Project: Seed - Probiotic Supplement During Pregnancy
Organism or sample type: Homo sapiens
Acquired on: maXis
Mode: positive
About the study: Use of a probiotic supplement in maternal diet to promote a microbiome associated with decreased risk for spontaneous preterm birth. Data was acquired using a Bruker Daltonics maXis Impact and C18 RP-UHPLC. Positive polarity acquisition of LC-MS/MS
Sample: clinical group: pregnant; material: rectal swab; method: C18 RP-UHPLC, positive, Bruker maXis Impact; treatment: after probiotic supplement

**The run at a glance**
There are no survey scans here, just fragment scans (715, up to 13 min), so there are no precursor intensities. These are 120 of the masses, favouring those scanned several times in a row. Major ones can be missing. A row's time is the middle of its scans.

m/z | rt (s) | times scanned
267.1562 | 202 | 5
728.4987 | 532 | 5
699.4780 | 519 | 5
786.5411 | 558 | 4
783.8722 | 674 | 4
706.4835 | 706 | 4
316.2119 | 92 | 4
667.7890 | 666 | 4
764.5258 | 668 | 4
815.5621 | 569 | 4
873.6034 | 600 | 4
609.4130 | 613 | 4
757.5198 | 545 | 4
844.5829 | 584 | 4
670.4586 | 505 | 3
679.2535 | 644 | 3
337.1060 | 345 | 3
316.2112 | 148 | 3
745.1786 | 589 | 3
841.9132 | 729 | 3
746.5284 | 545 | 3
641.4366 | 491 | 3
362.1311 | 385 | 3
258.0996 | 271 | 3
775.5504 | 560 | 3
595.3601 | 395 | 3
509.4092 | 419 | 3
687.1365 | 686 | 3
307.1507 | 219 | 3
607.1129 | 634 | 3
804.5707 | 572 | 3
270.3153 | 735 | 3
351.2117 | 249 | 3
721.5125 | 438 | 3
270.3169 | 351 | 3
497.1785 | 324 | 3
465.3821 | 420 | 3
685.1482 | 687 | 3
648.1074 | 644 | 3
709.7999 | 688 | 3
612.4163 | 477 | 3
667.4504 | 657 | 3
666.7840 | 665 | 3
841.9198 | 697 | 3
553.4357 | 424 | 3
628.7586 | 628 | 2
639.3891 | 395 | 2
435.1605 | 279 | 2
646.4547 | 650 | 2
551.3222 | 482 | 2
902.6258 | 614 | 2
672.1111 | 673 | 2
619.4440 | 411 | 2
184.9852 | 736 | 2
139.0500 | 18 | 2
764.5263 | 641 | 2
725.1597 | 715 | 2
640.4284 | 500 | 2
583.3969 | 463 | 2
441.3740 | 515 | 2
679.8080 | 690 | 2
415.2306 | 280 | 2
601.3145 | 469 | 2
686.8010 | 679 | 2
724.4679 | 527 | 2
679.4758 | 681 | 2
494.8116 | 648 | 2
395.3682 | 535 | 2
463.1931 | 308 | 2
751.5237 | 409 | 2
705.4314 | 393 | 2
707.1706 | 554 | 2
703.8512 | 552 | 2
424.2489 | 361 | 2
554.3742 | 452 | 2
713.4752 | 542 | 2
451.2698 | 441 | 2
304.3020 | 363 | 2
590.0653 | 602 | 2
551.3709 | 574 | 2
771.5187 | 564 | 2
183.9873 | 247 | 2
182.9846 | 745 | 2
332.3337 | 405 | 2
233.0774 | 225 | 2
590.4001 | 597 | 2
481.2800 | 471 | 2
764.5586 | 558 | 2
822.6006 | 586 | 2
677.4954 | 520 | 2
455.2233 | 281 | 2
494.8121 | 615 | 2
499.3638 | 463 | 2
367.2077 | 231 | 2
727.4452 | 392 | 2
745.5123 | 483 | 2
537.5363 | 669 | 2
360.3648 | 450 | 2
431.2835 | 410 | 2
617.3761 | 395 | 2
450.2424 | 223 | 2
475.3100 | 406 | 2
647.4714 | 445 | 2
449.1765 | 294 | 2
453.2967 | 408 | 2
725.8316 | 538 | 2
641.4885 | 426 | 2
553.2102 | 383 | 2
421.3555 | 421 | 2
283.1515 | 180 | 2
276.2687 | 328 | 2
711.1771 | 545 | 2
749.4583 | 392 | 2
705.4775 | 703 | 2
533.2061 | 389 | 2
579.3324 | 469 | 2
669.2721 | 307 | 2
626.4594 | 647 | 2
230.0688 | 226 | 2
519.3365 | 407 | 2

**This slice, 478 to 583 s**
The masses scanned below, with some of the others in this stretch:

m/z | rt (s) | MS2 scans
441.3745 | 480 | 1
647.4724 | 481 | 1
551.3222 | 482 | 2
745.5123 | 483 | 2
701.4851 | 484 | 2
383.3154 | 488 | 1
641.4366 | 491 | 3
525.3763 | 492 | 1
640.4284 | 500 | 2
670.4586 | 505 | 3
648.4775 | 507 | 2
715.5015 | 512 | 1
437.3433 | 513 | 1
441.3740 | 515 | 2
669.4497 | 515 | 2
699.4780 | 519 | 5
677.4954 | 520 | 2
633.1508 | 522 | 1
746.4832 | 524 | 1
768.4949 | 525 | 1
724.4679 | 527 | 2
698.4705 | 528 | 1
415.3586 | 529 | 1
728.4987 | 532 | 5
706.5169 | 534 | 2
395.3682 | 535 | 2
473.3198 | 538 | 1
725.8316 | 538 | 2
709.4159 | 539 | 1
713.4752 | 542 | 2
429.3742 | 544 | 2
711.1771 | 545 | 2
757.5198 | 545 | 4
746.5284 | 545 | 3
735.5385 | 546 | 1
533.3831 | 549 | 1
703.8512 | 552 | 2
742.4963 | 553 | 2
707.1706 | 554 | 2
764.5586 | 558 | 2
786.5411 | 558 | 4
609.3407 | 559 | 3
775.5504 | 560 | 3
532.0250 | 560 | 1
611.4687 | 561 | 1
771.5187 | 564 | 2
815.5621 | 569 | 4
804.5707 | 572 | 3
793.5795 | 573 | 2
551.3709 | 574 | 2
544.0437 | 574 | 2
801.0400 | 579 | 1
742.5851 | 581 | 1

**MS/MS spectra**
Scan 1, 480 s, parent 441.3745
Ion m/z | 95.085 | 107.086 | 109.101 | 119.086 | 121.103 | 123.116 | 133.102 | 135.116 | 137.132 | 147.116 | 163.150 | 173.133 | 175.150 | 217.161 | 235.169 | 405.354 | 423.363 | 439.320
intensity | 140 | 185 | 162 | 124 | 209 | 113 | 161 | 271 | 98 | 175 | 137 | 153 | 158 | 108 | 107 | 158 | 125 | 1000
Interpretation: Likely formula C30H48O2 ([M+H]+, ion C30H49O2+). This scan alone may not settle the call.
Peaks:
- 423.363 = C30H47O+ loss of H2O
- 405.354 = C30H45+ loss of 2 H2O
- 235.169 = C15H23O2+
- 217.161 = C15H21O+
- 175.150 = C13H19+
- 173.133 = C13H17+
- 163.150 = C12H19+
- 147.116 = C11H15+
- 137.132 = C10H17+
- 135.116 = C10H15+
- 133.102 = C10H13+
- 123.116 = C9H15+
- 121.103 = C9H13+
- 119.086 = C9H11+
- 109.101 = C8H13+
- 107.086 = C8H11+
- 95.085 = C7H11+

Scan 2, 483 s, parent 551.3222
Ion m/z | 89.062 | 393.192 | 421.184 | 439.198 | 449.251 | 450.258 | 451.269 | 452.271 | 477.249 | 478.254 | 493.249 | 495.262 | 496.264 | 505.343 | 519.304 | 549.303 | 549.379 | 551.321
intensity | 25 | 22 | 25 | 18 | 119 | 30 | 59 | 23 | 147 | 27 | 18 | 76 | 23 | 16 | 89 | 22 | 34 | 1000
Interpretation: Neutral losses: C4H8 to 495.262. Low-mass fragments fit 89.062 C4H9O2+. Often a marker: 89.062 (polyethylene glycol unit); isomers are possible. No confident formula. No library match.

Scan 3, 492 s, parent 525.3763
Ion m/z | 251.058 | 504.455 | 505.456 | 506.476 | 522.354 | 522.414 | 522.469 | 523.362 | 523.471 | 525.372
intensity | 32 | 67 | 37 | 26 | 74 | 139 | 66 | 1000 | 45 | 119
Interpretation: Composition C28H54NaO7+; not identified further. This scan alone may not settle the call.

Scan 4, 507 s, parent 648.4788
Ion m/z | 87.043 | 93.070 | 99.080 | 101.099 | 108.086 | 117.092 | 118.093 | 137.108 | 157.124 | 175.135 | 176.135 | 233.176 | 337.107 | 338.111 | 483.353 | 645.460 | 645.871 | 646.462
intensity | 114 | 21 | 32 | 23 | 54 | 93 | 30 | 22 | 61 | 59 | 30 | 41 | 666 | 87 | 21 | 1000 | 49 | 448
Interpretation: Low-mass fragments fit 87.043 C4H7O2+. Formula candidates: C45H62NO2+ 0.28. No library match.

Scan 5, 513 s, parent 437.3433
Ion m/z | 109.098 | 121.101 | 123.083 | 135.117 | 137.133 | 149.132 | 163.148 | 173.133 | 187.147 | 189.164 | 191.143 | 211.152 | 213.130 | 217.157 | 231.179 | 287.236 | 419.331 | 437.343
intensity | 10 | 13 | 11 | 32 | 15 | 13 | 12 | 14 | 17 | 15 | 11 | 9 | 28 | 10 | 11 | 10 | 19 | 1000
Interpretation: Tentative composition C30H45O2+.
Peaks:
- 437.343 = precursor
- 419.331 = C30H43O+ loss of H2O
- 287.236 = C20H31O+
- 217.157 = C15H21O+
- 191.143 = C13H19O+
- 189.164 = C14H21+
- 187.147 = C14H19+
- 173.133 = C13H17+
- 163.148 = C12H19+
- 149.132 = C11H17+
- 137.133 = C10H17+
- 135.117 = C10H15+
- 121.101 = C9H13+

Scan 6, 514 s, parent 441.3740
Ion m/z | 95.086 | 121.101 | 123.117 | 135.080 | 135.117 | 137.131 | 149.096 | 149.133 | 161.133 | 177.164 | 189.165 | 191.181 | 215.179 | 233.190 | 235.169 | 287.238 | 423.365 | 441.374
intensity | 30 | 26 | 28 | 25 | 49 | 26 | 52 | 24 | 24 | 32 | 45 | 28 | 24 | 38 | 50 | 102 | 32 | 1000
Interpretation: Formula C30H48O2, ion [M+H]+. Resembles 11-oxo-alpha-amyrin (CC1CCC2(C)CCC3(C)C(=CC(=O)C4C5(C)CCC(O)C(C)(C)C5CCC43C)C2C1C) but not peak for peak; possibly an isomer.
Peaks:
- 441.374 = precursor
- 423.365 = C30H47O+ loss of H2O
- 287.238 = C20H31O+
- 235.169 = C15H23O2+
- 233.190 = C16H25O+
- 215.179 = C16H23+
- 191.181 = C14H23+
- 189.165 = C14H21+
- 177.164 = C13H21+
- 161.133 = C12H17+
- 149.133 = C11H17+
- 149.096 = C10H13O+
- 137.131 = C10H17+
- 135.117 = C10H15+
- 135.080 = C9H11O+
- 123.117 = C9H15+
- 121.101 = C9H13+
- 95.086 = C7H11+

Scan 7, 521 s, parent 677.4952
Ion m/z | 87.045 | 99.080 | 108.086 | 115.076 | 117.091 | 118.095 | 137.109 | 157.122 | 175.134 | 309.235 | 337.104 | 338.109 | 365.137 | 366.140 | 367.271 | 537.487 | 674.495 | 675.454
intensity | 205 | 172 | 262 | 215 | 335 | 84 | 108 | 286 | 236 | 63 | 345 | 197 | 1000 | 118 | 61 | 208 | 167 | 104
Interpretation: Low-mass fragments fit 137.109 C8H13N2+, 87.045 C4H7O2+. No confident formula. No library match.

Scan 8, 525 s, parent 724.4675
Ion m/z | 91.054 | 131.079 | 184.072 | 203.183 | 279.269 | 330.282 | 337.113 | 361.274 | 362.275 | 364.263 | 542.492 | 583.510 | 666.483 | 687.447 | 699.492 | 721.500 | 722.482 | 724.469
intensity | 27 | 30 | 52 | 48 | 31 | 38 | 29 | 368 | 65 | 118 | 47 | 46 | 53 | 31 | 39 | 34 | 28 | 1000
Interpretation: No confident formula. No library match.

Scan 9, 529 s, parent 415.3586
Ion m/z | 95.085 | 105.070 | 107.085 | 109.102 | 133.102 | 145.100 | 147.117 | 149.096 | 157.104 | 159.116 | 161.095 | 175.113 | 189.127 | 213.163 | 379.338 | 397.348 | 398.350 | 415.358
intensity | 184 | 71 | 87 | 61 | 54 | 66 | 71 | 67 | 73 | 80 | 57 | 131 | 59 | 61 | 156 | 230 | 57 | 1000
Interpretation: Likely formula C28H46O2 ([M+H]+, ion C28H47O2+). This scan alone may not settle the call.
Ranked candidates for C28H46O2 [M+H]+:
- CC(C)C(C)CCC(C)C1CCC2C3C(C=O)=C4CC(O)CCC4(C)C3CCC12C: 0.11
- 7-Ketocampesterol, CC(C)C(C)CCC(C)C1CCC2C3C(=O)C=C4CC(O)CCC4(C)C3CCC12C: 0.06
- CC(CCCC(C)(C)C)C1CCC2C3C(=O)C=C4CC(O)CCC4(C)C3CCC12C: 0.04
- CCC(CCCC1CCC2C3C(=O)C=C4CC(O)CCC4(C)C3CCC12C)C(C)C: 0.04
- not listed: 0.75
Peaks:
- 415.358 = precursor
- 397.348 = C28H45O+ loss of H2O
- 379.338 = C28H43+ loss of 2 H2O
- 213.163 = C16H21+
- 189.127 = C13H17O+
- 175.113 = C12H15O+
- 161.095 = C11H13O+
- 159.116 = C12H15+
- 149.096 = C10H13O+
- 147.117 = C11H15+
- 145.100 = C11H13+
- 133.102 = C10H13+
- 109.102 = C8H13+
- 107.085 = C8H11+
- 105.070 = C8H9+
- 95.085 = C7H11+

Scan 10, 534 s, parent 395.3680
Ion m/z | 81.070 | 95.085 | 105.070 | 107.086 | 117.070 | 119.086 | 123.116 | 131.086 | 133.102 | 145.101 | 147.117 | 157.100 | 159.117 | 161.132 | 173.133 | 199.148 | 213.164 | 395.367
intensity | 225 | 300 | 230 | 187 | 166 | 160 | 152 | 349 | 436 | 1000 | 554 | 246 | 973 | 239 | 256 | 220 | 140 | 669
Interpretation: Tentative composition C29H47+.
Ranked candidates:
- Ikshusterol, CCC(CCC(C)C1CCC2C3C(O)C=C4CC(O)CCC4(C)C3CCC12C)C(C)C as [M+H-2H2O]+: 0.19
- Stigmast-4-ene-3,6-diol, CCC(CCC(C)C1CCC2C3CC(O)C4=CC(O)CCC4(C)C3CCC12C)C(C)C as [M+H-2H2O]+: 0.04
- CCC(CCC(C)C1CCC2C3C=CC4=CC=CCC4(C)C3CCC12C)C(C)C as [M+H]+: 0.04
- not listed: 0.73
Peaks:
- 395.367 = precursor
- 213.164 = C16H21+
- 199.148 = C15H19+
- 173.133 = C13H17+
- 161.132 = C12H17+
- 159.117 = C12H15+
- 157.100 = C12H13+
- 147.117 = C11H15+
- 145.101 = C11H13+
- 133.102 = C10H13+
- 131.086 = C10H11+
- 123.116 = C9H15+
- 119.086 = C9H11+
- 117.070 = C9H9+
- 107.086 = C8H11+
- 105.070 = C8H9+
- 95.085 = C7H11+
- 81.070 = C6H9+

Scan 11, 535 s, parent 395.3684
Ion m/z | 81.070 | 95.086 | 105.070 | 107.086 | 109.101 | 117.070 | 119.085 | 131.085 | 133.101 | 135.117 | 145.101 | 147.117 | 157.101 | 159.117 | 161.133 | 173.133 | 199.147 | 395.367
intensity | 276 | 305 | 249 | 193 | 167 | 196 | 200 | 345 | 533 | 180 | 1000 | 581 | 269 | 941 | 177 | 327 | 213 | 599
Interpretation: Tentative composition C29H47+.
Ranked candidates:
- Ikshusterol, CCC(CCC(C)C1CCC2C3C(O)C=C4CC(O)CCC4(C)C3CCC12C)C(C)C as [M+H-2H2O]+: 0.19
- Stigmast-4-ene-3,6-diol, CCC(CCC(C)C1CCC2C3CC(O)C4=CC(O)CCC4(C)C3CCC12C)C(C)C as [M+H-2H2O]+: 0.04
- CCC(CCC(C)C1CCC2C3C=CC4=CC=CCC4(C)C3CCC12C)C(C)C as [M+H]+: 0.04
- not listed: 0.73
Peaks:
- 395.367 = precursor
- 199.147 = C15H19+
- 173.133 = C13H17+
- 161.133 = C12H17+
- 159.117 = C12H15+
- 157.101 = C12H13+
- 147.117 = C11H15+
- 145.101 = C11H13+
- 135.117 = C10H15+
- 133.101 = C10H13+
- 131.085 = C10H11+
- 119.085 = C9H11+
- 117.070 = C9H9+
- 109.101 = C8H13+
- 107.086 = C8H11+
- 105.070 = C8H9+
- 95.086 = C7H11+
- 81.070 = C6H9+

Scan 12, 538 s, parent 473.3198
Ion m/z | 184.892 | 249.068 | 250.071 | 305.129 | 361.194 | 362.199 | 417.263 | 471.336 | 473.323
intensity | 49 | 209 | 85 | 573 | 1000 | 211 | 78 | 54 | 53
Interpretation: Likely formula C29H45O3P ([M+H]+, ion C29H46O3P+). Class: Benzene and substituted derivatives.
Ranked candidates for C29H45O3P [M+H]+:
- CC(C)(C)c1ccc(OP(C)(=O)Oc2ccc(C(C)(C)C)cc2C(C)(C)C)c(C(C)(C)C)c1: 0.25
- bis(2,4-ditert-butylphenyl) methyl phosphite, COP(Oc1ccc(C(C)(C)C)cc1C(C)(C)C)Oc1ccc(C(C)(C)C)cc1C(C)(C)C: 0.14
- Cc1cc(C(C)(C)C)c(OP(O)Oc2ccc(C(C)(C)C)cc2C(C)(C)C)c(C(C)(C)C)c1: 0.11
- not listed: 0.50
Peaks:
- 473.323 = precursor
- 361.194 = C21H30O3P+
- 305.129 = C17H22O3P+

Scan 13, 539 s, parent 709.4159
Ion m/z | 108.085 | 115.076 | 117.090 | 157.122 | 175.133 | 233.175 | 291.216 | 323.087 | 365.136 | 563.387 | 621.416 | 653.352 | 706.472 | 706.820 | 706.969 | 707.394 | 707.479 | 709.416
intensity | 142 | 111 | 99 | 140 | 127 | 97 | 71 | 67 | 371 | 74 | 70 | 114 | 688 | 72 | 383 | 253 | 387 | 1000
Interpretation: Neutral losses: C4H8 to 653.352. No confident formula. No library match.

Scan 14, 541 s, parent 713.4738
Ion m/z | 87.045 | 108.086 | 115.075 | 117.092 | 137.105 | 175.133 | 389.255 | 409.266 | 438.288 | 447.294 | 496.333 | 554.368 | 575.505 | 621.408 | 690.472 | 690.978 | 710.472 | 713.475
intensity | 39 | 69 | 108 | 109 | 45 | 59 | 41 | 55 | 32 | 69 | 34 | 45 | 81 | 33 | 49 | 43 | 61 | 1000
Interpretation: Low-mass fragments fit 87.045 C4H7O2+. No confident formula. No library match.

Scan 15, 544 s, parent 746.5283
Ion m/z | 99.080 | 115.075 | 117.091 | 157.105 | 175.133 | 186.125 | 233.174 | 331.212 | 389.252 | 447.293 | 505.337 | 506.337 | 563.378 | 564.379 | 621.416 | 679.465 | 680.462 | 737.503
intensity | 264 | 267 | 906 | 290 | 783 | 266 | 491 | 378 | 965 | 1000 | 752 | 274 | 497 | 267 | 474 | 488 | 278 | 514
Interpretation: Formula candidates: C40H77NO9P+ 0.10. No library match.

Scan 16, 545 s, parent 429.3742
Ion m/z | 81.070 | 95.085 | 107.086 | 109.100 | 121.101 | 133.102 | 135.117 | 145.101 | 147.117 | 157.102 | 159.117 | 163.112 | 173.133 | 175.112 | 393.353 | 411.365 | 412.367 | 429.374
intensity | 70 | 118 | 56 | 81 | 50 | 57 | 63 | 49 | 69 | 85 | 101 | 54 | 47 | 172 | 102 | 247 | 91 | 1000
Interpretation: Tentatively CCC(CCC(C)C1CCC2C3C(=O)C=C4CC(O)CCC4(C)C3CCC12C)C(C)C or a related isomer (C29H48O2, [M+H]+).
Ranked candidates for C29H48O2 [M+H]+:
- CCC(CCC(C)C1CCC2C3C(=O)C=C4CC(O)CCC4(C)C3CCC12C)C(C)C: 0.24
- 6alpha-hydroxystigmast-4-en-3-one, CCC(CCC(C)C1CCC2C3CC(O)C4=CC(=O)CCC4(C)C3CCC12C)C(C)C: 0.10
- CCC(CCC(C)C1CCC2C3C(C=O)=C4CC(O)CCC4(C)C3CCC12C)C(C)C: 0.05
- not listed: 0.61
Peaks:
- 429.374 = precursor
- 411.365 = C29H47O+ loss of H2O
- 393.353 = C29H45+ loss of 2 H2O
- 175.112 = C12H15O+
- 173.133 = C13H17+
- 163.112 = C11H15O+
- 159.117 = C12H15+
- 157.102 = C12H13+
- 147.117 = C11H15+
- 145.101 = C11H13+
- 135.117 = C10H15+
- 133.102 = C10H13+
- 121.101 = C9H13+
- 109.100 = C8H13+
- 107.086 = C8H11+
- 95.085 = C7H11+
- 81.070 = C6H9+

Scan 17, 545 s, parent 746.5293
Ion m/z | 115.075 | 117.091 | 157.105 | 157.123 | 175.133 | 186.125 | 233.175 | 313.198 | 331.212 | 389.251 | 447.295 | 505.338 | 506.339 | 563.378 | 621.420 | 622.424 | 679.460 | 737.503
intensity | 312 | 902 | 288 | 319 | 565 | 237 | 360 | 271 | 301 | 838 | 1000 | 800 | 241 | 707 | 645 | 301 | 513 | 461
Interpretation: Formula candidates: C40H77NO9P+ 0.15. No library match.

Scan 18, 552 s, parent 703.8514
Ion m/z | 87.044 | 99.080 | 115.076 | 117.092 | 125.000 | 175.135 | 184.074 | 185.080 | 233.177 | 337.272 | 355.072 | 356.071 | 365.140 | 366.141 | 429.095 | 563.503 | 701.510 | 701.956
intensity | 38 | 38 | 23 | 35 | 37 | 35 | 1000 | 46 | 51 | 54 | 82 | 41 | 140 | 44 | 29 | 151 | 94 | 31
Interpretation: Likely siloxane background ion. This scan alone may not settle the call.

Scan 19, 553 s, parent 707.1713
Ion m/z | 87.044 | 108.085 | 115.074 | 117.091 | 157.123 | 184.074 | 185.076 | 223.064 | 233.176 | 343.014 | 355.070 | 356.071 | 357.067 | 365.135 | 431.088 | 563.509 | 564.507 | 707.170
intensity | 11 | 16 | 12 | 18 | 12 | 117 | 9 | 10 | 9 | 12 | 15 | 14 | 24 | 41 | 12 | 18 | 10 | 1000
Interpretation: Likely siloxane background ion. This scan alone may not settle the call.

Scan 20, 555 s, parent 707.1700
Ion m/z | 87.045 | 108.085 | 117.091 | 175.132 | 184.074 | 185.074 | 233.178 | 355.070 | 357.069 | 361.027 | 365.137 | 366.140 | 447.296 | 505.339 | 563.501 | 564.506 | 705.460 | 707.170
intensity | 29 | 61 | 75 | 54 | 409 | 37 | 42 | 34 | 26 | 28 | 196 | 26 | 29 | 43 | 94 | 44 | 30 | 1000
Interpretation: Likely siloxane background ion. This scan alone may not settle the call.

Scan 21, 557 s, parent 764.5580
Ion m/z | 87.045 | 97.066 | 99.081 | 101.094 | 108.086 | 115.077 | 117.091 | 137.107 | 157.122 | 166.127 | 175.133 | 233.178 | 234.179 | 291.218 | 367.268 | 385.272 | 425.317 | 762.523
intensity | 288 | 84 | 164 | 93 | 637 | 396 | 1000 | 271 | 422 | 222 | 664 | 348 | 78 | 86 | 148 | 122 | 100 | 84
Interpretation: Low-mass fragments fit 87.045 C4H7O2+. No confident formula. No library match.

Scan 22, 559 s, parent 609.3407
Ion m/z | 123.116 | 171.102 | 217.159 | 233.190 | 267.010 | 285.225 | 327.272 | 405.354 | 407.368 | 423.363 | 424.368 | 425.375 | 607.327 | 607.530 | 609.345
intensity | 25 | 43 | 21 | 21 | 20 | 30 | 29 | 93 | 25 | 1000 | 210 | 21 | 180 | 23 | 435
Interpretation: Formula candidates: C34H50NaO8+ 0.12. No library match.

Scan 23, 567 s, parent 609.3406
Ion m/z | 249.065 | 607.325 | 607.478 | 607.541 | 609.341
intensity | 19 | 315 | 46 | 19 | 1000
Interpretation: Tentative composition C34H50NaO8+.

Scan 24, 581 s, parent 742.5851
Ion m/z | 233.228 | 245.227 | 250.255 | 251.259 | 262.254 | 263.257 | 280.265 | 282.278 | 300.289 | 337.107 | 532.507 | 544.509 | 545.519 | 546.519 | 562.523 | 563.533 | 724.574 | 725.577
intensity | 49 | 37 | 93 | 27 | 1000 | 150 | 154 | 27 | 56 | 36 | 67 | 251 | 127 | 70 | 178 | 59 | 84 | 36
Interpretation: Likely formula C42H79NO9 ([M+H]+, ion C42H80NO9+).
Peaks:
- 724.574 = C42H78NO8+ loss of H2O
- 562.523 = C36H68NO3+
- 545.519 = C33H69O5+
- 544.509 = C36H66NO2+
- 532.507 = C35H66NO2+
- 300.289 = C18H38NO2+
- 280.265 = C18H34NO+
- 262.254 = C18H32N+
- 250.255 = C17H32N+
- 233.228 = C17H29+

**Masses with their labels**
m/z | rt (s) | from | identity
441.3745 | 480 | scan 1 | probably C30H48O2 [M+H]+
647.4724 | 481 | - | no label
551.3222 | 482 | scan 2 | no label
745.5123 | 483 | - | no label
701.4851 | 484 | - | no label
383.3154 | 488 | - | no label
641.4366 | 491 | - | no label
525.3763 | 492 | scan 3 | probably C28H54NaO7+
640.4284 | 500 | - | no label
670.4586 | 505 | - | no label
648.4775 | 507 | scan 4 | no label
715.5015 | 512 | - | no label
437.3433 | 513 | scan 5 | tentatively C30H45O2+
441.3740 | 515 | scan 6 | tentatively 11-oxo-alpha-amyrin or an isomer, C30H48O2 [M+H]+
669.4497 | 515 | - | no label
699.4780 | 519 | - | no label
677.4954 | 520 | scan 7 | no label
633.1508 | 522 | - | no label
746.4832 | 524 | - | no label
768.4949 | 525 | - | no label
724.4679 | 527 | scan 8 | no label
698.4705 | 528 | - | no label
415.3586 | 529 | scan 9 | probably C28H46O2 [M+H]+
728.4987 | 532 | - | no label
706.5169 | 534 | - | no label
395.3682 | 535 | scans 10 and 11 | tentatively C29H47+
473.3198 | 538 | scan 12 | probably C29H45O3P [M+H]+
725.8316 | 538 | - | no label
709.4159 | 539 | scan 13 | no label
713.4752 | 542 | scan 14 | no label
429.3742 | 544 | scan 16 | tentatively CCC(CCC(C)C1CCC2C3C(=O)C=C4CC(O)CCC4(C)C3CCC12C)C(C)C or an isomer, C29H48O2 [M+H]+
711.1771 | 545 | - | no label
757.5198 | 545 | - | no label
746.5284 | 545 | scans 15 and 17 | no label
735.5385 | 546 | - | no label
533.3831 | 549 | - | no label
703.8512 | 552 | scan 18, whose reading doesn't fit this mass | no label
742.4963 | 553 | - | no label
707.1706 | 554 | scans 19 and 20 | probably a siloxane background ion
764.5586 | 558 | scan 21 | no label
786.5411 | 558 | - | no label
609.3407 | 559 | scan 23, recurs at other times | tentatively C34H50NaO8+ (perhaps background, or a peak's tail)
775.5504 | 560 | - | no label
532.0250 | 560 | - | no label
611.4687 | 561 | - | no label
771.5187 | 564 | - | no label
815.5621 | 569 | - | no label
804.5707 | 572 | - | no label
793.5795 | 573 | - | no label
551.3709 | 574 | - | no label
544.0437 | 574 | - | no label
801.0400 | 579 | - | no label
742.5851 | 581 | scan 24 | probably C42H79NO9 [M+H]+